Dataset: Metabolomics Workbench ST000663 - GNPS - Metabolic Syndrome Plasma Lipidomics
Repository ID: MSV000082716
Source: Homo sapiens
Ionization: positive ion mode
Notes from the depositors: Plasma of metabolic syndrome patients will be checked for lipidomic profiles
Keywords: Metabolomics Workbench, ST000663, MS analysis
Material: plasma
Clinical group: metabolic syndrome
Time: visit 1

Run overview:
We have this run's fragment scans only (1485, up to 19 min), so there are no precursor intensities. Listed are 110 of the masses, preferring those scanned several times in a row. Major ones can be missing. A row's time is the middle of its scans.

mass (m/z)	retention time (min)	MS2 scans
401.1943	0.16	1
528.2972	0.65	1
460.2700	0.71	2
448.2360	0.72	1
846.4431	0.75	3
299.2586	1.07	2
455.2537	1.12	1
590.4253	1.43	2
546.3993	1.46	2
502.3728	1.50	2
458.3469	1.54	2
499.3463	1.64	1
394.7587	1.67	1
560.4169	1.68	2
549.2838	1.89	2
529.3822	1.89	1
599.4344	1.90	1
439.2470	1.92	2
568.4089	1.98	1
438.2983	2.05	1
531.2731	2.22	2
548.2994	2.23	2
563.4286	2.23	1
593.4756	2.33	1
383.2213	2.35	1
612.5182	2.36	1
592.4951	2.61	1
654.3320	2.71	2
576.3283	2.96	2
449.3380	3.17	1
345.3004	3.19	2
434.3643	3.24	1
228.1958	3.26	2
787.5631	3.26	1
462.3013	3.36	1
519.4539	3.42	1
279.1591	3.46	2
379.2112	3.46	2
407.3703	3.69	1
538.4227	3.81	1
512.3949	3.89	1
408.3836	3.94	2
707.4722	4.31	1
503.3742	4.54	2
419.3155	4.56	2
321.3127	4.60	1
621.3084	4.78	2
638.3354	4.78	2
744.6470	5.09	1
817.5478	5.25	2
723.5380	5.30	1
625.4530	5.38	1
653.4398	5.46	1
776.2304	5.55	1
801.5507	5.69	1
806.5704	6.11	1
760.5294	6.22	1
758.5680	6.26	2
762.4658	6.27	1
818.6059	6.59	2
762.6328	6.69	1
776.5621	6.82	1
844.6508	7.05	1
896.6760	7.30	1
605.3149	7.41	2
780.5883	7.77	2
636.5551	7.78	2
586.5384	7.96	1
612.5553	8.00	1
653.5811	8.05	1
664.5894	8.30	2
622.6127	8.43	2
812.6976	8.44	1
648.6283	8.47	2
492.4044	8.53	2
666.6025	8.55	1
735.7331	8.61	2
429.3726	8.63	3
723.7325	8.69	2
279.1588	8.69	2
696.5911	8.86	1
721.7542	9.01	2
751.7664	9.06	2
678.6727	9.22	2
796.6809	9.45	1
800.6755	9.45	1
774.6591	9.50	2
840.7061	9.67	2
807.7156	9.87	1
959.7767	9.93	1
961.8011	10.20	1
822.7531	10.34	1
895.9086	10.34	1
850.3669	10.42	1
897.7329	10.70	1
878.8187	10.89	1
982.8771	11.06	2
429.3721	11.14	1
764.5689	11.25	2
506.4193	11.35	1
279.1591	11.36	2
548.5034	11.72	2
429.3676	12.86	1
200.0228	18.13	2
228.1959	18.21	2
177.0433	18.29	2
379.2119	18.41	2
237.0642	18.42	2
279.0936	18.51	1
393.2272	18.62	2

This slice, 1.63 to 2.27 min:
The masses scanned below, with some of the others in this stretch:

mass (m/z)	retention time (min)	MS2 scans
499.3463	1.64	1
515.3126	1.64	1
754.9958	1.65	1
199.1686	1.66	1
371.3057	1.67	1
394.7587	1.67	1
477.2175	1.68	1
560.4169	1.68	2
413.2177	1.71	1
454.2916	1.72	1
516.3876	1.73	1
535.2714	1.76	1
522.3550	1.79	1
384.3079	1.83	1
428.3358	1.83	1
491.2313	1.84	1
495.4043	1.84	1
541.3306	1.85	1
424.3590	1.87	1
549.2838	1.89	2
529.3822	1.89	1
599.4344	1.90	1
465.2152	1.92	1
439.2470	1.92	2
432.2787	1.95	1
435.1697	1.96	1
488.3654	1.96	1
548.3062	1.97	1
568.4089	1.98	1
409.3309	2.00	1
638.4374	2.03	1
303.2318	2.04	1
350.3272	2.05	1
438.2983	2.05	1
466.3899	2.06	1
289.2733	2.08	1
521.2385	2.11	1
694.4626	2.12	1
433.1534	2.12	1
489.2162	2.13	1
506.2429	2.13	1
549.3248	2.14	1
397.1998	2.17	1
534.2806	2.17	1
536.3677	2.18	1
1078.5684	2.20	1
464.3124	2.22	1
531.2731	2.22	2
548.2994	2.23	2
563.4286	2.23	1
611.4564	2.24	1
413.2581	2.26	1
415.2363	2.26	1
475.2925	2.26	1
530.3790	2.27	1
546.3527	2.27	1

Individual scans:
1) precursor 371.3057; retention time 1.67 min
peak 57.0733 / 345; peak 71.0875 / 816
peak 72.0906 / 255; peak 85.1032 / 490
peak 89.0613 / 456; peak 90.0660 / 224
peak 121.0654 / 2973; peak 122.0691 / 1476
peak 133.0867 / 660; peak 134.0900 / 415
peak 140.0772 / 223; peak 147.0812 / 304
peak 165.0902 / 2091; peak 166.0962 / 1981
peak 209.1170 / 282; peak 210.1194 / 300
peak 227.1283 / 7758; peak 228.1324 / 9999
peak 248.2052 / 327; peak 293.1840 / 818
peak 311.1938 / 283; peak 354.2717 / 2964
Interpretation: Fragments with one fitting formula: 133.0867 C6H13O3+, 121.0654 C8H9O+.

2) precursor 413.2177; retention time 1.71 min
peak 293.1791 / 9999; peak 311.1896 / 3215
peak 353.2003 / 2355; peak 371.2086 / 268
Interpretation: Candidate ion formulas, none certain: C22H29N4O4+ 0.26.

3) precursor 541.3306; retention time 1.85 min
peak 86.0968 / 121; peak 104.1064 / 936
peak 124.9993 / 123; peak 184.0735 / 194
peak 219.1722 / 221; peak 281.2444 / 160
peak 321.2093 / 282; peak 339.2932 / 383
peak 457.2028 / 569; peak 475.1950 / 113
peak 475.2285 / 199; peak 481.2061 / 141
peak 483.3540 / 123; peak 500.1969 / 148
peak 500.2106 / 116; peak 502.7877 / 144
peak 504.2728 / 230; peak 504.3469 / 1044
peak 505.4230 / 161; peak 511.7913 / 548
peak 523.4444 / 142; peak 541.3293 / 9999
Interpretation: Fragments with one fitting formula: 104.1064 C5H14NO+, 86.0968 C5H12N+.

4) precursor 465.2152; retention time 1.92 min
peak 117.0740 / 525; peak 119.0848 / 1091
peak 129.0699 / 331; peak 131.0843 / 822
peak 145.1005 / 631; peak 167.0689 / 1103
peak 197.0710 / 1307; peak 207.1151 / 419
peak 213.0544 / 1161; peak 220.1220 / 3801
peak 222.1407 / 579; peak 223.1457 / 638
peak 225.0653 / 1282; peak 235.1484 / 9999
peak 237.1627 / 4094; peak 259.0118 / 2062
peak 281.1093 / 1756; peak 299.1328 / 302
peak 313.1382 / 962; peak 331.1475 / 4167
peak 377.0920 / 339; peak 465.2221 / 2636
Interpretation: Fragments with one fitting formula: 145.1005 C11H13+, 119.0848 C9H11+.

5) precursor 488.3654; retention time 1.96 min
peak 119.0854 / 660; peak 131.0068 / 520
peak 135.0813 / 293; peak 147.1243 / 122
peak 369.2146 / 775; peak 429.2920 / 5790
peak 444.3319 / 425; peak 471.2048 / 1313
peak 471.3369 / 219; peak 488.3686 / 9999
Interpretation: Neutral losses: C3H9N to 429.2920. Fragments with one fitting formula: 135.0813 C9H11O+, 119.0854 C9H11+.

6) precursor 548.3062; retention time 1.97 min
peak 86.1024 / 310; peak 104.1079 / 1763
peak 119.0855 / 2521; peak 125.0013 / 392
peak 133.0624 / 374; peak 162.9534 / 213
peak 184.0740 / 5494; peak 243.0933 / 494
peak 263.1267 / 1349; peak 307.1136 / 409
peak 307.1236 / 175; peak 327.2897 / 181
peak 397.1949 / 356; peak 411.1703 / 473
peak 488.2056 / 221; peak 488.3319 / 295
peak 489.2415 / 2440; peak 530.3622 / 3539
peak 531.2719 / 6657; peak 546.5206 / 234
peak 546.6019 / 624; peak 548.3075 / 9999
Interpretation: Fragments with one fitting formula: 119.0855 C9H11+, 104.1079 C5H14NO+.

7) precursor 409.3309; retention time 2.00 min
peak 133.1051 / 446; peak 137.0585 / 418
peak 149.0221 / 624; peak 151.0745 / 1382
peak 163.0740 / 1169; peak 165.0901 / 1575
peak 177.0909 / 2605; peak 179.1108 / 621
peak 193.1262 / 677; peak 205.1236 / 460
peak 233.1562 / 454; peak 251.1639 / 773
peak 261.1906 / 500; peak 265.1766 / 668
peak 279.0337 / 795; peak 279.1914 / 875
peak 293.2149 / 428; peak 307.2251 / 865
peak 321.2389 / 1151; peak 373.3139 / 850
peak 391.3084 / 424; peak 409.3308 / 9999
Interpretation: Ion formula probably C25H45O4+. A better scan would help confirm this.

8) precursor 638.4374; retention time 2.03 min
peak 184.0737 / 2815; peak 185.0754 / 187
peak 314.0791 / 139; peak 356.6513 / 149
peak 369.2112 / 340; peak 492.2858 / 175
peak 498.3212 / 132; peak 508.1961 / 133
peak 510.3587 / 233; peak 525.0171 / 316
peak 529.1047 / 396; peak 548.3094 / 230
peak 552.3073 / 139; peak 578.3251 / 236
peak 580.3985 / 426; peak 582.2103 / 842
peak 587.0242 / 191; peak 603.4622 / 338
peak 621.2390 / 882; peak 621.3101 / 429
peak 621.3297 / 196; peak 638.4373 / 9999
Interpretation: Tentatively the lipid PS O-26:0 (C32H64NO9P, [M+H]+).

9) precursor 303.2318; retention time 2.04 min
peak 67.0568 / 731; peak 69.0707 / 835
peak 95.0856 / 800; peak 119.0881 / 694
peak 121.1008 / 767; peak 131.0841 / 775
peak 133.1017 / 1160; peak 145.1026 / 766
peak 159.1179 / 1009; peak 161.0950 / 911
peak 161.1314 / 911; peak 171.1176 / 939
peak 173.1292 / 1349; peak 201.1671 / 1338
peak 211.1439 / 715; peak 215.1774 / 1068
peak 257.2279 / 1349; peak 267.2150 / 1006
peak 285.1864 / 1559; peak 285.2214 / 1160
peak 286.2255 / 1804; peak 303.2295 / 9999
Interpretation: Neutral losses: H2O to 285.2214, CH2O2 to 257.2279. Fragments with one fitting formula: 171.1176 C13H15+, 159.1179 C12H15+, 133.1017 C10H13+, 121.1008 C9H13+, 95.0856 C7H11+, 69.0707 C5H9+.

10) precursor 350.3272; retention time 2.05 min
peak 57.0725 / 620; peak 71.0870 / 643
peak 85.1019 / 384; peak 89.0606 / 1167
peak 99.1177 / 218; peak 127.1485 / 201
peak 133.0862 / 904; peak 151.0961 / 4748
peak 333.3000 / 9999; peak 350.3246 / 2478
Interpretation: [M+NH4]+ of C19H40O4; a weak lead is 2-[2-(2-tridecoxyethoxy)ethoxy]ethanol, CCCCCCCCCCCCCOCCOCCOCCO or something close to it. Confidence 0.51.
Candidates for C19H40O4 [M+NH4]+, with the chance of each: 2-[2-(2-tridecoxyethoxy)ethoxy]ethanol, CCCCCCCCCCCCCOCCOCCOCCO, p=35%; 2-[2-[2-(11-methyldodecoxy)ethoxy]ethoxy]ethanol, CC(C)CCCCCCCCCCOCCOCCOCCO, p=5%; not listed, p=60%
Annotated peaks: 151.0961 C6H15O4+; 333.3000 C19H41O4+; 350.3246 C19H44NO4+ precursor

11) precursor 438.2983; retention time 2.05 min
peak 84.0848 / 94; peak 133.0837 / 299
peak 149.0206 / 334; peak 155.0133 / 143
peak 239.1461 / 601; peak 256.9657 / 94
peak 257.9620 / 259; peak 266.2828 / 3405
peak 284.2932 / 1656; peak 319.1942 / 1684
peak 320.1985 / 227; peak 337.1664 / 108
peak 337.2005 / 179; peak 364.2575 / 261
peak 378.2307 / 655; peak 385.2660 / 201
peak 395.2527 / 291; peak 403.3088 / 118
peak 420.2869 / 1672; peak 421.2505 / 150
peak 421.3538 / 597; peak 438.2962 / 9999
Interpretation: Likely the lipid LPE O-16:1 (C21H44NO6P, [M+H]+). A better scan would help confirm this. Confidence 0.83.
Annotated peaks: 266.2828 C18H36N+; 284.2932 C18H38NO+; 420.2869 C21H43NO5P+; 438.2962 C21H45NO6P+ precursor

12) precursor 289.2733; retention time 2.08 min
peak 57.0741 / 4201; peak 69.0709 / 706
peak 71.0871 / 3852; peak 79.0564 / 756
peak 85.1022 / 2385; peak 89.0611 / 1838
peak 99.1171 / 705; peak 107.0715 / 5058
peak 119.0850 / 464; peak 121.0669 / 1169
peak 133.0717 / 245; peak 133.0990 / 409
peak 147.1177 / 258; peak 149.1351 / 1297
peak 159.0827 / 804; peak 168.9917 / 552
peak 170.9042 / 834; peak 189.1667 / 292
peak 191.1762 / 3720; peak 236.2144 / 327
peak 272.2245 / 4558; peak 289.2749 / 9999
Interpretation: Ion formula C17H37O3+; adduct and structure open. This ion alone may not settle the call.

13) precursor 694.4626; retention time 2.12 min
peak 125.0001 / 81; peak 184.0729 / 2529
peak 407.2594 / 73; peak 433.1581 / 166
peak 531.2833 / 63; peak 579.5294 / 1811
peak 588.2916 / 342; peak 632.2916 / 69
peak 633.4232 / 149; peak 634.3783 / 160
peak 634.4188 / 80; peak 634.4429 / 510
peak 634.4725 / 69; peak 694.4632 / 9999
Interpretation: Ion formula probably C35H69NO10P+. Confidence 0.58.
Annotated peaks: 184.0729 C5H15NO4P+; 634.4429 C33H65NO8P+; 694.4632 C35H69NO10P+ precursor

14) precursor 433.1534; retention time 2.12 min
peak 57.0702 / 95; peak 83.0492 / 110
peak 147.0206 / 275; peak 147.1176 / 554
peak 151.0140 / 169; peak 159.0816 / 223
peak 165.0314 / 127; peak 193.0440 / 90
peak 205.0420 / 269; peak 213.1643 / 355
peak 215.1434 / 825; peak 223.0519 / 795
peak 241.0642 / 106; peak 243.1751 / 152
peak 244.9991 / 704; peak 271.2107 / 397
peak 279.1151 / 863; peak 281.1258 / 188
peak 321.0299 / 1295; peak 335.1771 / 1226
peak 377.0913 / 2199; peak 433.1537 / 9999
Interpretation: Neutral losses: C4H8 to 377.0913, H3PO4 to 335.1771. Fragments with one fitting formula: 147.1176 C11H15+. Candidate ion formulas, none certain: C24H27NaO4P+ 0.08.

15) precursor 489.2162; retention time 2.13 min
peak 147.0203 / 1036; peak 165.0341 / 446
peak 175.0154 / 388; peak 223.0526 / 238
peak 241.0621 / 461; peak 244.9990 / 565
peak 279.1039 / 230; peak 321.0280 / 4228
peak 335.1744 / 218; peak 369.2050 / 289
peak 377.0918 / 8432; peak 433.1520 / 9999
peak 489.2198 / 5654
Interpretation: Ion formula probably C23H39O7P2+. This ion alone may not settle the call. Confidence 0.80.
Annotated peaks: 147.0203 C5H8O3P+; 241.0621 C11H14O4P+; 321.0280 C11H15O7P2+; 377.0918 C15H23O7P2+; 433.1520 C19H31O7P2+; 489.2198 C23H39O7P2+ precursor

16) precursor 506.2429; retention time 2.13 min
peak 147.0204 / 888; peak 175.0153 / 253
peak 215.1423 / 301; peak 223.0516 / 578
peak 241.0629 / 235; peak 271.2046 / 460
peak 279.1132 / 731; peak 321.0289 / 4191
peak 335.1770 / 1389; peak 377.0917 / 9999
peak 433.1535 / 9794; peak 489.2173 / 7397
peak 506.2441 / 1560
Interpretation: Likely formula C23H38O7P2 ([M+NH4]+, ion C23H42NO7P2+). Confidence 0.81.
Candidates for C23H38O7P2 [M+NH4]+, with the chance of each: CC(C)(C)c1cc(C(C)(C)C)c(OP2OCC3(CO2)COP(=O)(O)OC3)c(C(C)(C)C)c1 (in silico), p=18%; not listed, p=82%
Annotated peaks: 147.0204 C5H8O3P+; 223.0516 C11H12O3P+; 271.2046 C19H27O+; 321.0289 C11H15O7P2+; 377.0917 C15H23O7P2+; 433.1535 C19H31O7P2+; 489.2173 C23H39O7P2+; 506.2441 C23H42NO7P2+ precursor

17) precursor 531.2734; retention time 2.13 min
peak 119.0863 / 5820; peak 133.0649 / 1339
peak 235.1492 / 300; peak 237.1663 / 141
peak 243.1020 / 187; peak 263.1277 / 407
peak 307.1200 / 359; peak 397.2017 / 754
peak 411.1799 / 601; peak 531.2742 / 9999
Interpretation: Ion formula probably C33H39O6+. This ion alone may not settle the call. Confidence 0.87.
Annotated peaks: 119.0863 C9H11+; 133.0649 C9H9O+; 235.1492 C18H19+; 263.1277 C15H19O4+; 397.2017 C24H29O5+; 411.1799 C24H27O6+; 531.2742 C33H39O6+ precursor

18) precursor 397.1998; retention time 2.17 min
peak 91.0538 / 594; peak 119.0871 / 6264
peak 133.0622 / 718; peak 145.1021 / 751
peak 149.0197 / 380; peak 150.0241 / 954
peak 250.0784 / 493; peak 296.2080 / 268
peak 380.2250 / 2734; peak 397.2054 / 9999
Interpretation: Fragments with one fitting formula: 145.1021 C11H13+, 91.0538 C7H7+.

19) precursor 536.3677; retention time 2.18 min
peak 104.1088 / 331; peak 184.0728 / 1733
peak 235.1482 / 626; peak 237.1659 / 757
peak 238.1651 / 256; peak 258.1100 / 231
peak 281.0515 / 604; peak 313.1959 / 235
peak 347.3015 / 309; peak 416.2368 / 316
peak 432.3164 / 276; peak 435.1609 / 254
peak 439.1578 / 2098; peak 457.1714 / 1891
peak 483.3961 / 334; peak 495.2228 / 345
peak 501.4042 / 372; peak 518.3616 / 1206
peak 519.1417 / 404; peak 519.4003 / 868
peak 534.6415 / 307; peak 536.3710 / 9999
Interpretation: Ion formula probably C27H55NO7P+. A better scan would help confirm this.

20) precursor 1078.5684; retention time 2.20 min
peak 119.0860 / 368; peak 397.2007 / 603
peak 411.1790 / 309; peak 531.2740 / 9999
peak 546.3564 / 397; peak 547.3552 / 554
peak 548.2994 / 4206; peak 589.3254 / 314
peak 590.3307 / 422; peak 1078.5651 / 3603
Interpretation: Ion formula probably C66H80NO12+. This ion alone may not settle the call. Some main peaks are unassigned, so the spectrum may be mixed.

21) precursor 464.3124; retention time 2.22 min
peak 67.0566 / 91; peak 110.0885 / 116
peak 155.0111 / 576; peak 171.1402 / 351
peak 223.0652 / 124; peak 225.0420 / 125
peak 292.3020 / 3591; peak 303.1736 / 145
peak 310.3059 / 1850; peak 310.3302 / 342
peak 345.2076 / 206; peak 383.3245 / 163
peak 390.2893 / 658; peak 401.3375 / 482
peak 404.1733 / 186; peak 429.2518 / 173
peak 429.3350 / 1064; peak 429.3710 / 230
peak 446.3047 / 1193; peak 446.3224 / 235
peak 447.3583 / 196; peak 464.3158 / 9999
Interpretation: Tentatively the lipid LPE O-18:2 (C23H46NO6P, [M+H]+). A better scan would help confirm this. Confidence 0.63.
Annotated peaks: 155.0111 C3H8O5P+; 292.3020 C20H38N+; 303.1736 C15H28O4P+; 446.3047 C23H45NO5P+; 464.3158 C23H47NO6P+ precursor

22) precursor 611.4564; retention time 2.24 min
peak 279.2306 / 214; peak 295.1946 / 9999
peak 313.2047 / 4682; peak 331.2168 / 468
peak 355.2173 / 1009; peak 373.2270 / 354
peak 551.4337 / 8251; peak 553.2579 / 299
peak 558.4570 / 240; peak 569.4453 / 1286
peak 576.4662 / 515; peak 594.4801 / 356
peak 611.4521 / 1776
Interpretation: Neutral losses: C2H2O to 569.4453, C2H4O2 to 551.4337. Candidate ion formulas, none certain: C41H59N2O2+ 0.16.

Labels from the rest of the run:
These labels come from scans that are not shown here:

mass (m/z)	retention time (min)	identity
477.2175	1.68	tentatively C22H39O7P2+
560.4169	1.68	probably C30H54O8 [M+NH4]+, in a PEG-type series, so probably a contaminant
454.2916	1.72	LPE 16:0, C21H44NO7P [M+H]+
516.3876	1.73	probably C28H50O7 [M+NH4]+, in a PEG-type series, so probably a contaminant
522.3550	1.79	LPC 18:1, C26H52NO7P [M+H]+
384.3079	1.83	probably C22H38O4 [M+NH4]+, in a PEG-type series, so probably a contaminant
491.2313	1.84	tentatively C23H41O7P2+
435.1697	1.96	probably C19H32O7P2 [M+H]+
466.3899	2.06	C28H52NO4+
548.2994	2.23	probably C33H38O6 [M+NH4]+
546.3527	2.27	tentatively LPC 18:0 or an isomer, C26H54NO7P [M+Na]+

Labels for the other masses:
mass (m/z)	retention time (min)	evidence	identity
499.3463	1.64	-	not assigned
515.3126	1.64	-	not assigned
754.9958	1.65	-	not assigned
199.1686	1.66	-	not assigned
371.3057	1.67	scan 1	not assigned
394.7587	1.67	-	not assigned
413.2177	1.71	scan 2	not assigned
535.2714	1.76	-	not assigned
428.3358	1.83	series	probably a PEG-type polymer or detergent, one of a series with steps of C2H4O
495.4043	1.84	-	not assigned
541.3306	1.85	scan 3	not assigned
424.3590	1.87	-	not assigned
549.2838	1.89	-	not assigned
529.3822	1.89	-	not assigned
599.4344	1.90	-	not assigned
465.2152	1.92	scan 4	not assigned
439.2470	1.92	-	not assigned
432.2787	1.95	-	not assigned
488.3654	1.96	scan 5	not assigned
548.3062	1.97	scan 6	not assigned
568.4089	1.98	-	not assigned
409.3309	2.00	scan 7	tentatively C25H45O4+
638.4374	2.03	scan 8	tentatively PS O-26:0, C32H64NO9P [M+H]+
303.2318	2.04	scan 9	not assigned
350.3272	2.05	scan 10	tentatively 2-[2-(2-tridecoxyethoxy)ethoxy]ethanol or an isomer, C19H40O4 [M+NH4]+, usually a lab contaminant
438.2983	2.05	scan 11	likely LPE O-16:1, C21H44NO6P [M+H]+
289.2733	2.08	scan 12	probably C17H37O3+
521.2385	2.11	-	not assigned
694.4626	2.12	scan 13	tentatively C35H69NO10P+
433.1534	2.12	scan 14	not assigned
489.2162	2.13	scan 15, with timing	probably [M+H]+ of the molecule that gives 506.2429 (C23H38O7P2)
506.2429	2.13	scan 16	probably C23H38O7P2 [M+NH4]+
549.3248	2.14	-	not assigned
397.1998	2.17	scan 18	not assigned
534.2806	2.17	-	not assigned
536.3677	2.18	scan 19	tentatively C27H55NO7P+
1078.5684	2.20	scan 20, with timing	probably [2M+NH4]+ of the molecule that gives 548.2994 (C33H38O6)
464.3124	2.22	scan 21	tentatively LPE O-18:2, C23H46NO6P [M+H]+
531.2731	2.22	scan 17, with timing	probably [M+H]+ of the molecule that gives 548.2994 (C33H38O6)
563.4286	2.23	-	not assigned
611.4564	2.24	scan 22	not assigned
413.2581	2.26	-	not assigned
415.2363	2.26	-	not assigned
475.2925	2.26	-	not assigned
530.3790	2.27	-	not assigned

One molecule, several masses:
- At 2.13 min, 2 masses probably come from one molecule, C23H38O7P2: 506.2429 [M+NH4]+ and 489.2162 [M+H]+.
- At 2.23 min, 3 masses probably come from one molecule, C33H38O6: 548.2994 [M+NH4]+, 531.2731 [M+H]+ and 1078.5684 [2M+NH4]+.